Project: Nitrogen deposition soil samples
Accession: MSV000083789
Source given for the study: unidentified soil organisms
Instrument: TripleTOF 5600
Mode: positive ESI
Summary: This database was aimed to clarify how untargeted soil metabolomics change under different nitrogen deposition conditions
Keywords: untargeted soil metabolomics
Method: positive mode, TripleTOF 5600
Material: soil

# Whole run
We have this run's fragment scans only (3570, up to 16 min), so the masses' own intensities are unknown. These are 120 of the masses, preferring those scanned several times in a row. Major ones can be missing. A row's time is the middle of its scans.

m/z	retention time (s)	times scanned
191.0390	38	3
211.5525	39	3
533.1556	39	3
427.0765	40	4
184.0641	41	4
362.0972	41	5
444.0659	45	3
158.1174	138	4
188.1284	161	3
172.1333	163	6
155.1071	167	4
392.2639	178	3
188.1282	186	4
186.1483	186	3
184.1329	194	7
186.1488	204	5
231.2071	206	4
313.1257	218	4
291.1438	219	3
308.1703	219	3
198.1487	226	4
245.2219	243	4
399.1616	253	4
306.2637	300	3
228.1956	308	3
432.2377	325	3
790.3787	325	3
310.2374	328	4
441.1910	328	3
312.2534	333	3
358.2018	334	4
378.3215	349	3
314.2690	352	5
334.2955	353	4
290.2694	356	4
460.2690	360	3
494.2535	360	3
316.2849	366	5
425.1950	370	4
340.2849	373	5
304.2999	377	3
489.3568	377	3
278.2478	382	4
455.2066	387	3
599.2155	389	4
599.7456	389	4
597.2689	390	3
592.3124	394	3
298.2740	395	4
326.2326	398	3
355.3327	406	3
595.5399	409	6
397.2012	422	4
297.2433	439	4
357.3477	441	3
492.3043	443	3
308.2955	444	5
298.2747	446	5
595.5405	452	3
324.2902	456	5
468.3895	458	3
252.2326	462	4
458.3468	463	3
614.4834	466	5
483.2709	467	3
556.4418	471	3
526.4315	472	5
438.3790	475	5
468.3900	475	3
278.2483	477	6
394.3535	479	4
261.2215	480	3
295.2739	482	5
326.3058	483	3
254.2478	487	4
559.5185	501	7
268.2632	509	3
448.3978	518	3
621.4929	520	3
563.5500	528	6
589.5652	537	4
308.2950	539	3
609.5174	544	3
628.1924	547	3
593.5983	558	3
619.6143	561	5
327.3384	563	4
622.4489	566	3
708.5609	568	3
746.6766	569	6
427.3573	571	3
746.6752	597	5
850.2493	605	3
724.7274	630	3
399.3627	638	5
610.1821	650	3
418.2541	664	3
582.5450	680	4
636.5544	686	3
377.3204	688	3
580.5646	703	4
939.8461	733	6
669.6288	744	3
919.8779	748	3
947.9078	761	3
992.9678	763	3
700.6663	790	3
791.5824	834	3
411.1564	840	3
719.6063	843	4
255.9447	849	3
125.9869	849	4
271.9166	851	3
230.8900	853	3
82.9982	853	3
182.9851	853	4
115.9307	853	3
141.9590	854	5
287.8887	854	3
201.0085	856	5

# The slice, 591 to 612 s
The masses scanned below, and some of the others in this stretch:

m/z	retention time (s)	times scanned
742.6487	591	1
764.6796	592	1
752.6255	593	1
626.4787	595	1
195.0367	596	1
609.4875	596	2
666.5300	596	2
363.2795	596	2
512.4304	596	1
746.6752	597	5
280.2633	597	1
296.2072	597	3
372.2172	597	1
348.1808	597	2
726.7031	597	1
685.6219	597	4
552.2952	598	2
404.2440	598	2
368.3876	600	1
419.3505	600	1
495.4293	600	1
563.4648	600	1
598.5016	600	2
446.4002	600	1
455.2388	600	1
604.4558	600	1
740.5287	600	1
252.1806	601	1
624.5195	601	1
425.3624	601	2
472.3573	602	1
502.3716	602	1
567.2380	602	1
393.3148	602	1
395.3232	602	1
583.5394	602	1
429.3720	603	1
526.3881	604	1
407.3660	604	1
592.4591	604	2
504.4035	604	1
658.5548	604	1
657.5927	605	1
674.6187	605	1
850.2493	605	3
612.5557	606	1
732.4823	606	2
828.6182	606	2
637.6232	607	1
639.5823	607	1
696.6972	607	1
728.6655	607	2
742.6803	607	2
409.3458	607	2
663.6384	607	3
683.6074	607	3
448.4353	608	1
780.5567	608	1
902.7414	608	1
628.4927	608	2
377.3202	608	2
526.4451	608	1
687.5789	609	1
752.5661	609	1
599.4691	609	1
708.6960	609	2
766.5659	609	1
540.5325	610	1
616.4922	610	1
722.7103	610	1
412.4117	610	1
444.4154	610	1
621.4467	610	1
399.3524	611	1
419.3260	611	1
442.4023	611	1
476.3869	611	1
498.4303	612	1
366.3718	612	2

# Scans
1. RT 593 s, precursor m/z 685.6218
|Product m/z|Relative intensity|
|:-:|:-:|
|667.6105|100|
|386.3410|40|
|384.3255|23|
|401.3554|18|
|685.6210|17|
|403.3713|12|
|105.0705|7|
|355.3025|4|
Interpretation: C44H81N2O3+; most likely C44H80N2O3 as [M+H]+. No structure assigned. Estimated probability 0.88.
Assigned peaks:
- 105.0705 = C8H9+
- 355.3025 = C25H39O+
- 384.3255 = C26H42NO+
- 386.3410 = C26H44NO+
- 401.3554 = C26H45N2O+
- 403.3713 = C26H47N2O+
- 667.6105 = C44H79N2O2+
- 685.6210 = C44H81N2O3+ (precursor)
Structure candidates for C44H80N2O3 [M+H]+, most likely first:
- CCCCCCCCCCCCCCCCCC(=O)NCc1cccc(CNC(=O)CCCCCCCCCCC(O)CCCCCC)c1: 0.16
- CCCCCCCCCCCCCCCCCC(=O)NCc1cccc(CNC(=O)CCCCCCCCCCCCCCCCCO)c1 (in silico): 0.03
- none of these: 0.81

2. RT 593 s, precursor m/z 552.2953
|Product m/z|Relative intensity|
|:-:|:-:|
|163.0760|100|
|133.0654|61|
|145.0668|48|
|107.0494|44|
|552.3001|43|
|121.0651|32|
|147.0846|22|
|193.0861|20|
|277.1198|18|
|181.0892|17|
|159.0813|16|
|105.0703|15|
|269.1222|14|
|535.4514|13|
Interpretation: Tentative composition C32H42NO7+. Estimated probability 0.80.
Assigned peaks:
- 105.0703 = C8H9+
- 107.0494 = C7H7O+
- 121.0651 = C8H9O+
- 133.0654 = C9H9O+
- 159.0813 = C11H11O+
- 163.0760 = C10H11O2+
- 193.0861 = C11H13O3+
- 552.3001 = C32H42NO7+ (precursor)

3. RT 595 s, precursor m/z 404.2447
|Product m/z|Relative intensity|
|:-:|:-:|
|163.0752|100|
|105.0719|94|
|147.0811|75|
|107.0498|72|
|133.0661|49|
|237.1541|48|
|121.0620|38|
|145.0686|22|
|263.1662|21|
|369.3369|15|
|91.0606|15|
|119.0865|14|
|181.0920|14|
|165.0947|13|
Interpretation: The ion is C23H34NO5+. A better scan would help confirm this. Estimated probability 0.94.
Assigned peaks:
- 107.0498 = C7H7O+
- 119.0865 = C9H11+
- 133.0661 = C9H9O+
- 147.0811 = C10H11O+
- 163.0752 = C10H11O2+
- 263.1662 = C16H23O3+
Structure candidates for C23H30O5 [M+NH4]+, most likely first:
- CCCCOCC(O)COc1ccc(Cc2ccc(OCC3CO3)cc2)cc1 (in silico): 0.10
- none of these: 0.90

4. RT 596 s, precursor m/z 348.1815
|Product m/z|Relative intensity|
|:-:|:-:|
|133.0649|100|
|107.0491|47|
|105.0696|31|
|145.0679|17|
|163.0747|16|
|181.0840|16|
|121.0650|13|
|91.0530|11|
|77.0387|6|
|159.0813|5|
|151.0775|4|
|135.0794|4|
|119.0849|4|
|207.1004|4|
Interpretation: C19H26NO5+; most likely C19H22O5 as [M+NH4]+. No structure assigned. Estimated probability 0.74.
Assigned peaks:
- 77.0387 = C6H5+
- 91.0530 = C7H7+
- 105.0696 = C8H9+
- 107.0491 = C7H7O+
- 121.0650 = C8H9O+
- 133.0649 = C9H9O+
- 135.0794 = C9H11O+
- 159.0813 = C11H11O+
- 163.0747 = C10H11O2+
Structure candidates for C19H22O5 [M+NH4]+, most likely first:
- OCC(O)COc1ccc(Cc2ccc(OCC3CO3)cc2)cc1: 0.18
- OCC(O)COc1ccccc1Cc1ccccc1OCC1CO1: 0.06
- OCC(O)COc1ccccc1Cc1ccc(OCC2CO2)cc1: 0.05
- none of these: 0.71

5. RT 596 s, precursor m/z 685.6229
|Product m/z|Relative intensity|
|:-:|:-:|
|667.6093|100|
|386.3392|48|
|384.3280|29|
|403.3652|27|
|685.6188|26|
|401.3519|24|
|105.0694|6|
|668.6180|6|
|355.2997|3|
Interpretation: C44H81N2O3+; most likely C44H80N2O3 as [M+H]+. No structure assigned. Estimated probability 0.88.
Assigned peaks:
- 105.0694 = C8H9+
- 384.3280 = C26H42NO+
- 386.3392 = C26H44NO+
- 401.3519 = C26H45N2O+
- 403.3652 = C26H47N2O+
- 667.6093 = C44H79N2O2+
- 685.6188 = C44H81N2O3+ (precursor)
Structure candidates for C44H80N2O3 [M+H]+, most likely first:
- CCCCCCCCCCCCCCCCCC(=O)NCc1cccc(CNC(=O)CCCCCCCCCCC(O)CCCCCC)c1: 0.16
- CCCCCCCCCCCCCCCCCC(=O)NCc1cccc(CNC(=O)CCCCCCCCCCCCCCCCCO)c1 (in silico): 0.03
- none of these: 0.81

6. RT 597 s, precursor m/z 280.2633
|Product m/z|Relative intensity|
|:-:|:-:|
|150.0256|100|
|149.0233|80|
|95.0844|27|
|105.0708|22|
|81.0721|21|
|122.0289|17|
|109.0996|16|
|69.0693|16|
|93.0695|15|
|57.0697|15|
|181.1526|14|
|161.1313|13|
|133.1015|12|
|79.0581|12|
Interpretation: Tentative composition C18H34NO+. A better scan would help confirm this. Much of the strong signal is not assigned to this ion.

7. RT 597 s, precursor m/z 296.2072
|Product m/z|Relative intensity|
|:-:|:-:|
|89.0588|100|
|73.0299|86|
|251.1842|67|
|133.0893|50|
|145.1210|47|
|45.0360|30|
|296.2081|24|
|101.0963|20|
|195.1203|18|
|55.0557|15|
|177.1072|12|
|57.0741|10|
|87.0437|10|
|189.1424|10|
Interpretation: The ion is C13H30NO6+. Estimated probability 0.93.
Assigned peaks:
- 55.0557 = C4H7+
- 73.0299 = C3H5O2+
- 87.0437 = C4H7O2+
- 89.0588 = C4H9O2+
- 101.0963 = C6H13O+
- 145.1210 = C8H17O2+
- 251.1842 = C12H27O5+
- 296.2081 = C13H30NO6+ (precursor)

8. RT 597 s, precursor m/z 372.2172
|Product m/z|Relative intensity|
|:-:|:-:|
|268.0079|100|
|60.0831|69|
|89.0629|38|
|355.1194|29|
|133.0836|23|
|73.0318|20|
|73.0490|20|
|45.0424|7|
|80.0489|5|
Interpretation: The ion is C22H30NO4+. This ion alone may not settle the call. Much of the strong signal is not assigned to this ion.

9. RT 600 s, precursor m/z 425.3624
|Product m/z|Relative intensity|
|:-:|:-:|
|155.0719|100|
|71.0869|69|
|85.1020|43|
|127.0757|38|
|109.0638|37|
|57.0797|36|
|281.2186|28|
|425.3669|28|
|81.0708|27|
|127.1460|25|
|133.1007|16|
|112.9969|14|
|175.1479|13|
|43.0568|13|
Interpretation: Tentative: DINCH (C26H48O4, [M+H]+), CC(C)CCCCCCOC(=O)C1CCCCC1C(=O)OCCCCCCC(C)C, or a close isomer.
Assigned peaks:
- 71.0869 = C5H11+
- 81.0708 = C6H9+
- 85.1020 = C6H13+
- 109.0638 = C7H9O+
- 127.0757 = C7H11O2+
- 155.0719 = C8H11O3+
- 425.3669 = C26H49O4+ (precursor)

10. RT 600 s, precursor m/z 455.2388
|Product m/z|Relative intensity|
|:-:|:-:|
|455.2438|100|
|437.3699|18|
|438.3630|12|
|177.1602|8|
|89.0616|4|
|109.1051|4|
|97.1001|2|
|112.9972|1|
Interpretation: The ion is C25H36NaO6+. This ion alone may not settle the call.

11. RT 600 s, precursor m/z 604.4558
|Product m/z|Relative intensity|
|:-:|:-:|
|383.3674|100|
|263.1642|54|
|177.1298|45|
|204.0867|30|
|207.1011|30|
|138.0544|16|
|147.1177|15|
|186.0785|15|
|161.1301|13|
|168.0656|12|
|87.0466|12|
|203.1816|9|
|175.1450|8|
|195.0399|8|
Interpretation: C36H62NO6+; most likely C36H61NO6 as [M+H]+. No structure assigned. Estimated probability 0.75.
Assigned peaks:
- 138.0544 = C7H8NO2+
- 147.1177 = C11H15+
- 168.0656 = C8H10NO3+
- 204.0867 = C8H14NO5+
- 207.1011 = C12H15O3+
- 263.1642 = C16H23O3+
- 383.3674 = C28H47+
Structure candidates for C36H61NO6 [M+H]+, most likely first:
- CC(=O)NC1C(OC2CCC3(C)C(=CCC4C3CCC3(C)C(C(C)CCC(C)C(C)C)CCC43)C2)OC(CO)C(O)C1O: 0.34
- none of these: 0.66

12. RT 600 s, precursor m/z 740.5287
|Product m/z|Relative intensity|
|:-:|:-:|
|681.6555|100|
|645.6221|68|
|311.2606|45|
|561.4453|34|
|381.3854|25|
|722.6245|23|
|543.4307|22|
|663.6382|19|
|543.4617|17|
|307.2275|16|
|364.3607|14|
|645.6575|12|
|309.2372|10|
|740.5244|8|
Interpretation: Level 4: C41H74NO10+.
Assigned peaks:
- 307.2275 = C19H31O3+
- 364.3607 = C24H46NO+
- 543.4617 = C32H63O6+
- 740.5244 = C41H74NO10+ (precursor)

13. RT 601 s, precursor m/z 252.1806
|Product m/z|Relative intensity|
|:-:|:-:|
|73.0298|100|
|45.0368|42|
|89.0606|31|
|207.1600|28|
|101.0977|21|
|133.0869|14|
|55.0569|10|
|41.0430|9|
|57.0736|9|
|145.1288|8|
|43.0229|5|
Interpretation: The ion is C11H26NO5+. This ion alone may not settle the call. Estimated probability 0.98.
Assigned peaks:
- 73.0298 = C3H5O2+
- 89.0606 = C4H9O2+
- 133.0869 = C6H13O3+
- 207.1600 = C10H23O4+

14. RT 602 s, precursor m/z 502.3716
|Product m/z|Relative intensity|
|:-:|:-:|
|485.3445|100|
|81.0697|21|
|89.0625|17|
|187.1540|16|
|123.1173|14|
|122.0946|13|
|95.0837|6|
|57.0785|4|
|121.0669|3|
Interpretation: Losses from the precursor: NH3 to 485.3445. By mass alone: 123.1173 C9H15+.

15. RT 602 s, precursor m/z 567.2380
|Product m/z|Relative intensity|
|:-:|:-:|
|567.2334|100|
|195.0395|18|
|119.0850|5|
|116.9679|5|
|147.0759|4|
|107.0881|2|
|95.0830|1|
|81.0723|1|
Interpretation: By mass alone: 147.0759 C5H11N2O3+.

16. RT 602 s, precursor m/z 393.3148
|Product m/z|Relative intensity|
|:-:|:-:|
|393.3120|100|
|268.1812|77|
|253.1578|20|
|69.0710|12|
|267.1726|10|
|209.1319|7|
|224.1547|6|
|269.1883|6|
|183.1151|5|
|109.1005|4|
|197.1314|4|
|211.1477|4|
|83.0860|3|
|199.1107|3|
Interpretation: [M+H]+ of C28H40O; best candidate, uncertain: Ergosta-4,6,8(14),22-tetraen-3-one, CC(C)C(C)C=CC(C)C1CCC2=C3C=CC4=CC(=O)CCC4(C)C3CCC21C. Estimated probability 0.66.
Assigned peaks:
- 69.0710 = C5H9+
- 83.0860 = C6H11+
- 109.1005 = C8H13+
- 197.1314 = C15H17+
- 199.1107 = C14H15O+
- 209.1319 = C16H17+
- 211.1477 = C16H19+
- 253.1578 = C18H21O+
- 267.1726 = C19H23O+
- 269.1883 = C19H25O+
- 393.3120 = C28H41O+ (precursor)
Structure candidates for C28H40O [M+H]+, most likely first:
- Ergosta-4,6,8(14),22-tetraen-3-one, CC(C)C(C)C=CC(C)C1CCC2=C3C=CC4=CC(=O)CCC4(C)C3CCC21C: 0.66
- none of these: 0.34

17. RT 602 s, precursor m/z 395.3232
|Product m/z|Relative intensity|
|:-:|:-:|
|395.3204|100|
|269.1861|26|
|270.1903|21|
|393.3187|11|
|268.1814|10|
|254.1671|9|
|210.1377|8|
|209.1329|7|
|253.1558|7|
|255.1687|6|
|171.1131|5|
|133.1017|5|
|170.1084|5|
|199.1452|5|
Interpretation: By mass alone: 133.1017 C10H13+.

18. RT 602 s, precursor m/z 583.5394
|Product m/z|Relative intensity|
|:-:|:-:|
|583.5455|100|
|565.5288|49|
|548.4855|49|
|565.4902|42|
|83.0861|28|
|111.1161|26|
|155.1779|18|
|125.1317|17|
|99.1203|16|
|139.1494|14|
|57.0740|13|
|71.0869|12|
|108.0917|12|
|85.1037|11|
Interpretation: Losses from the precursor: H2O to 565.5288. By mass alone: 139.1494 C10H19+, 125.1317 C9H17+, 111.1161 C8H15+, 83.0861 C6H11+, 71.0869 C5H11+.

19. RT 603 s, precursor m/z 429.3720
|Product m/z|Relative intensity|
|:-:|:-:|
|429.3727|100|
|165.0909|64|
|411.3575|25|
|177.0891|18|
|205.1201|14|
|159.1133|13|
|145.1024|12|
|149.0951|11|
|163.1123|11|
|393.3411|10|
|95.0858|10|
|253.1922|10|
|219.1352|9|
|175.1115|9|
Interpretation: Tentative composition C29H49O2+. Estimated probability 0.77.
Assigned peaks:
- 95.0858 = C7H11+
- 145.1024 = C11H13+
- 149.0951 = C10H13O+
- 163.1123 = C11H15O+
- 165.0909 = C10H13O2+
- 175.1115 = C12H15O+
- 429.3727 = C29H49O2+ (precursor)

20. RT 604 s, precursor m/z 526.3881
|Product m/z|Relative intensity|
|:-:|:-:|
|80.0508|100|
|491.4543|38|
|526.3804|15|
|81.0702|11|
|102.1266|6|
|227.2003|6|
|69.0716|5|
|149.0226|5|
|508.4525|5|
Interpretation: By mass alone: 102.1266 C6H16N+, 81.0702 C6H9+, 80.0508 C5H6N+.

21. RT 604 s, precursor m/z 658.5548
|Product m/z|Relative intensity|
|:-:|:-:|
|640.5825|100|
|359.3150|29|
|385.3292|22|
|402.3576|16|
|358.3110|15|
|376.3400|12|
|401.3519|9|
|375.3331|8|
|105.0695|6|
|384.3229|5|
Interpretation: The ion is C40H77KNO3+. This ion alone may not settle the call. Much of the strong signal is not assigned to this ion.

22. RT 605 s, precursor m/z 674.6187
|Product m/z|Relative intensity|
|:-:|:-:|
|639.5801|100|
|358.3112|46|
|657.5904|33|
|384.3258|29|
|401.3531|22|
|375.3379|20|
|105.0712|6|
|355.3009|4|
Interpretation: Tentative composition C42H80N3O3+. This ion alone may not settle the call. Estimated probability 0.74.
Assigned peaks:
- 105.0712 = C8H9+
- 355.3009 = C25H39O+
- 358.3112 = C24H40NO+
- 375.3379 = C24H43N2O+
- 384.3258 = C21H42N3O3+
- 401.3531 = C26H45N2O+
- 639.5801 = C42H75N2O2+
- 657.5904 = C42H77N2O3+

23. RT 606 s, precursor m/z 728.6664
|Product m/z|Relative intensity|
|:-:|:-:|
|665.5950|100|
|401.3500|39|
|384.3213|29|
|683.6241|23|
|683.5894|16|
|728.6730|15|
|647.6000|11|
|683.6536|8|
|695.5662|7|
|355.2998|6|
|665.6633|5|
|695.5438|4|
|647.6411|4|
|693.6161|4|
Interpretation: Formula candidates: C46H86N3O3+ 0.41.

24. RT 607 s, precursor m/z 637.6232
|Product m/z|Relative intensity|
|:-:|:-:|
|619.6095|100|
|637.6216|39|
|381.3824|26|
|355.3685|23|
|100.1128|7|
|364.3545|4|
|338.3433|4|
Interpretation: The ion is C40H81N2O3+. Estimated probability 1.00.
Assigned peaks:
- 100.1128 = C6H14N+
- 355.3685 = C22H47N2O+
- 381.3824 = C24H49N2O+
- 619.6095 = C40H79N2O2+
- 637.6216 = C40H81N2O3+ (precursor)

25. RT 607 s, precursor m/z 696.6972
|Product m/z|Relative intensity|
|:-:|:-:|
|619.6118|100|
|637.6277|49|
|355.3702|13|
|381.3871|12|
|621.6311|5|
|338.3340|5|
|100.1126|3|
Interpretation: Likely inorganic or metal-containing ion. Estimated probability 0.80.

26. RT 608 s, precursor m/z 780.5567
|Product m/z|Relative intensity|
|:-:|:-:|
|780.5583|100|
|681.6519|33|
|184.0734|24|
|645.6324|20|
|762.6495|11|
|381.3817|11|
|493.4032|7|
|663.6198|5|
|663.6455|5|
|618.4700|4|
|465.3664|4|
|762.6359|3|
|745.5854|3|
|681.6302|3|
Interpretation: phosphatidylcholine; PC 36:5; C44H78NO8P; [M+H]+.
Assigned peaks:
- 184.0734 = C5H15NO4P+
- 780.5583 = C44H79NO8P+ (precursor)

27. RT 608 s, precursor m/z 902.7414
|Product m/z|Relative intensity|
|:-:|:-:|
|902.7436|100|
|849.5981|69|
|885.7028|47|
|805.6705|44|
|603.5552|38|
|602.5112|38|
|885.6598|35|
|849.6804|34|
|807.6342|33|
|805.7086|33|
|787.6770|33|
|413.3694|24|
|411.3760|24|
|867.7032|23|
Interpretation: Losses from the precursor: H2O + NH3 to 867.7032.

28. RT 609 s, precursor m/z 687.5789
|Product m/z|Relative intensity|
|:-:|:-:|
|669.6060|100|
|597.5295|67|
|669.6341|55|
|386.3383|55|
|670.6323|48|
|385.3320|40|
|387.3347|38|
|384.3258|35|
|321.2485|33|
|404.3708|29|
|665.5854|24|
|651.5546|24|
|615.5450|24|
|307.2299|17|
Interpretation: Losses from the precursor: 2 H2O to 651.5546.

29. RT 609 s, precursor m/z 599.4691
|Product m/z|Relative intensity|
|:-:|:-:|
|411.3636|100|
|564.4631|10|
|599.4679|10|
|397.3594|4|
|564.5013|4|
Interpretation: C38H63O5+; most likely C38H62O5 as [M+H]+. No structure assigned. A better scan would help confirm this. Estimated probability 0.71.
Assigned peaks:
- 411.3636 = C29H47O+
- 599.4679 = C38H63O5+ (precursor)
Structure candidates for C38H62O5 [M+H]+, most likely first:
- CC1CCC2(C(=O)OC(C)(C)C(=O)OC(C)(C)C)CCC3(C)C(=CCC4C5(C)CCC(O)C(C)(C)C5CCC43C)C2C1C: 0.31
- none of these: 0.69

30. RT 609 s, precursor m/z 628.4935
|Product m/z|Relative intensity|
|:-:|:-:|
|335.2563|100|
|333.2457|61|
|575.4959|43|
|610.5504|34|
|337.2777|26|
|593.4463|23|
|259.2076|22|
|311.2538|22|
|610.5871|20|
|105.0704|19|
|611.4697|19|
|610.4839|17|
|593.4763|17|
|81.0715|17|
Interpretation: The ion is C39H66NO5+. Estimated probability 0.97.
Assigned peaks:
- 105.0704 = C8H9+
- 259.2076 = C18H27O+
- 335.2563 = C21H35O3+
- 610.4839 = C39H64NO4+
- 611.4697 = C39H63O5+

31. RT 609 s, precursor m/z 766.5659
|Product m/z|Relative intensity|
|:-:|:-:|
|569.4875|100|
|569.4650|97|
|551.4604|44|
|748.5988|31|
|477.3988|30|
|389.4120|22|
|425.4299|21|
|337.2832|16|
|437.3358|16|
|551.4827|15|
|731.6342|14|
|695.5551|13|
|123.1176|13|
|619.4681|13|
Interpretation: By mass alone: 123.1176 C9H15+.

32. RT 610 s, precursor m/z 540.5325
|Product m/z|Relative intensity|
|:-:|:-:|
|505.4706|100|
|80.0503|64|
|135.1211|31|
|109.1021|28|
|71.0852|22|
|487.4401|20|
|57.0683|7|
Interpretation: By mass alone: 109.1021 C8H13+, 80.0503 C5H6N+, 71.0852 C5H11+.

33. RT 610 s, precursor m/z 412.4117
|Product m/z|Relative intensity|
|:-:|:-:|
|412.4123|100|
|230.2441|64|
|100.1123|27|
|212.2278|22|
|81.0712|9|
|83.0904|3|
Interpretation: Tentative composition C26H54NO2+. A better scan would help confirm this.

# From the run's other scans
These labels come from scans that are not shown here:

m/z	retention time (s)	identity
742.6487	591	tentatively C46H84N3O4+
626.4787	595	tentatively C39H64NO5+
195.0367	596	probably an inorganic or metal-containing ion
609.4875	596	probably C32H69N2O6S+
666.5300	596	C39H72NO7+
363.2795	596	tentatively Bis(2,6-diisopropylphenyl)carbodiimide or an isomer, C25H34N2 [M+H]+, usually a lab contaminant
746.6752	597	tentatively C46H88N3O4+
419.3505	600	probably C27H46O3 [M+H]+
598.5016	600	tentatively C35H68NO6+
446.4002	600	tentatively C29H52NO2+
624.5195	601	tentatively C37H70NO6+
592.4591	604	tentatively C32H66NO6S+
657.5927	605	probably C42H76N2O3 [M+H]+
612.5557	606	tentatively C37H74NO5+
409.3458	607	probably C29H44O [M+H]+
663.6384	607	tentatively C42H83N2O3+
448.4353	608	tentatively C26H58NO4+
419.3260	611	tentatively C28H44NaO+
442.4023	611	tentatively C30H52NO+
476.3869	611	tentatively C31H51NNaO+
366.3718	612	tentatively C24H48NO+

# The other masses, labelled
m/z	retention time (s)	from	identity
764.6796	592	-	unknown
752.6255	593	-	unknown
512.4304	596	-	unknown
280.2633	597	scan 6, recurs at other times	tentatively C18H34NO+ (the spectrum may be mixed) (perhaps background, or a peak's tail)
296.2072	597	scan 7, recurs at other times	C13H30NO6+ (perhaps background, or a peak's tail)
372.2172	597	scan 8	probably C22H30NO4+ (the spectrum may be mixed)
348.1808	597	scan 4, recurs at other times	probably C19H22O5 [M+NH4]+ (perhaps background, or a peak's tail)
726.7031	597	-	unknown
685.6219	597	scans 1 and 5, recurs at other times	probably C44H80N2O3 [M+H]+ (perhaps background, or a peak's tail)
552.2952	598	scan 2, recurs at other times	tentatively C32H42NO7+ (perhaps background, or a peak's tail)
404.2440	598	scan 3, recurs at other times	probably C23H34NO5+ (perhaps background, or a peak's tail)
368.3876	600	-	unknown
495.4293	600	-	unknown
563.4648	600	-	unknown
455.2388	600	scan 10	probably C25H36NaO6+
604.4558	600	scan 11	probably C36H61NO6 [M+H]+
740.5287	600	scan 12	C41H74NO10+
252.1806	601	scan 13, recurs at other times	probably C11H26NO5+ (perhaps background, or a peak's tail)
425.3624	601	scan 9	tentatively DINCH or an isomer, C26H48O4 [M+H]+, usually a lab contaminant
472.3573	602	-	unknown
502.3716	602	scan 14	unknown
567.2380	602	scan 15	unknown
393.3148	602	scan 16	tentatively Ergosta-4,6,8(14),22-tetraen-3-one, C28H40O [M+H]+
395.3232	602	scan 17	unknown
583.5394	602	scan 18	unknown
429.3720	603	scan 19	tentatively C29H49O2+
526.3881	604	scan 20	unknown
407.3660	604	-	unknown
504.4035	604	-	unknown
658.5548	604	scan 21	probably C40H77KNO3+ (the spectrum may be mixed)
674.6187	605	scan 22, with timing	probably [M+NH4]+ of the molecule that gives 657.5927 (C42H76N2O3)
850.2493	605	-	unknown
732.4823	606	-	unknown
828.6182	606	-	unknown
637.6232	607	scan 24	C40H81N2O3+
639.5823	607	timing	probably [M+H-H2O]+ of the molecule that gives 657.5927 (C42H76N2O3)
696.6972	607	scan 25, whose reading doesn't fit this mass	unknown
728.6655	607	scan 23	unknown
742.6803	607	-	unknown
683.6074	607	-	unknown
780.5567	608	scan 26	PC 36:5, C44H78NO8P [M+H]+
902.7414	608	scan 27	unknown
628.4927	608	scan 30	C39H66NO5+
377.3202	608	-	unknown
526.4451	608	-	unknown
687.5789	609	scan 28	unknown
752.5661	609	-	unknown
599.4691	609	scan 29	probably C38H62O5 [M+H]+
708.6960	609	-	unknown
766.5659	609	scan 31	unknown
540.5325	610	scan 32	unknown
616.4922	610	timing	probably [M+NH4]+ of the molecule that gives 599.4691 (C38H62O5)
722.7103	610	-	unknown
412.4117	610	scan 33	tentatively C26H54NO2+
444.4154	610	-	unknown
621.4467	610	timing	probably [M+Na]+ of the molecule that gives 599.4691 (C38H62O5)
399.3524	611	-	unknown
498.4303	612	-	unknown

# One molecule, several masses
- At 605 s, 3 masses probably come from one molecule, C42H76N2O3: 657.5927 [M+H]+, 674.6187 [M+NH4]+ and 639.5823 [M+H-H2O]+.
- At 609 s, 3 masses probably come from one molecule, C38H62O5: 599.4691 [M+H]+, 621.4467 [M+Na]+ and 616.4922 [M+NH4]+.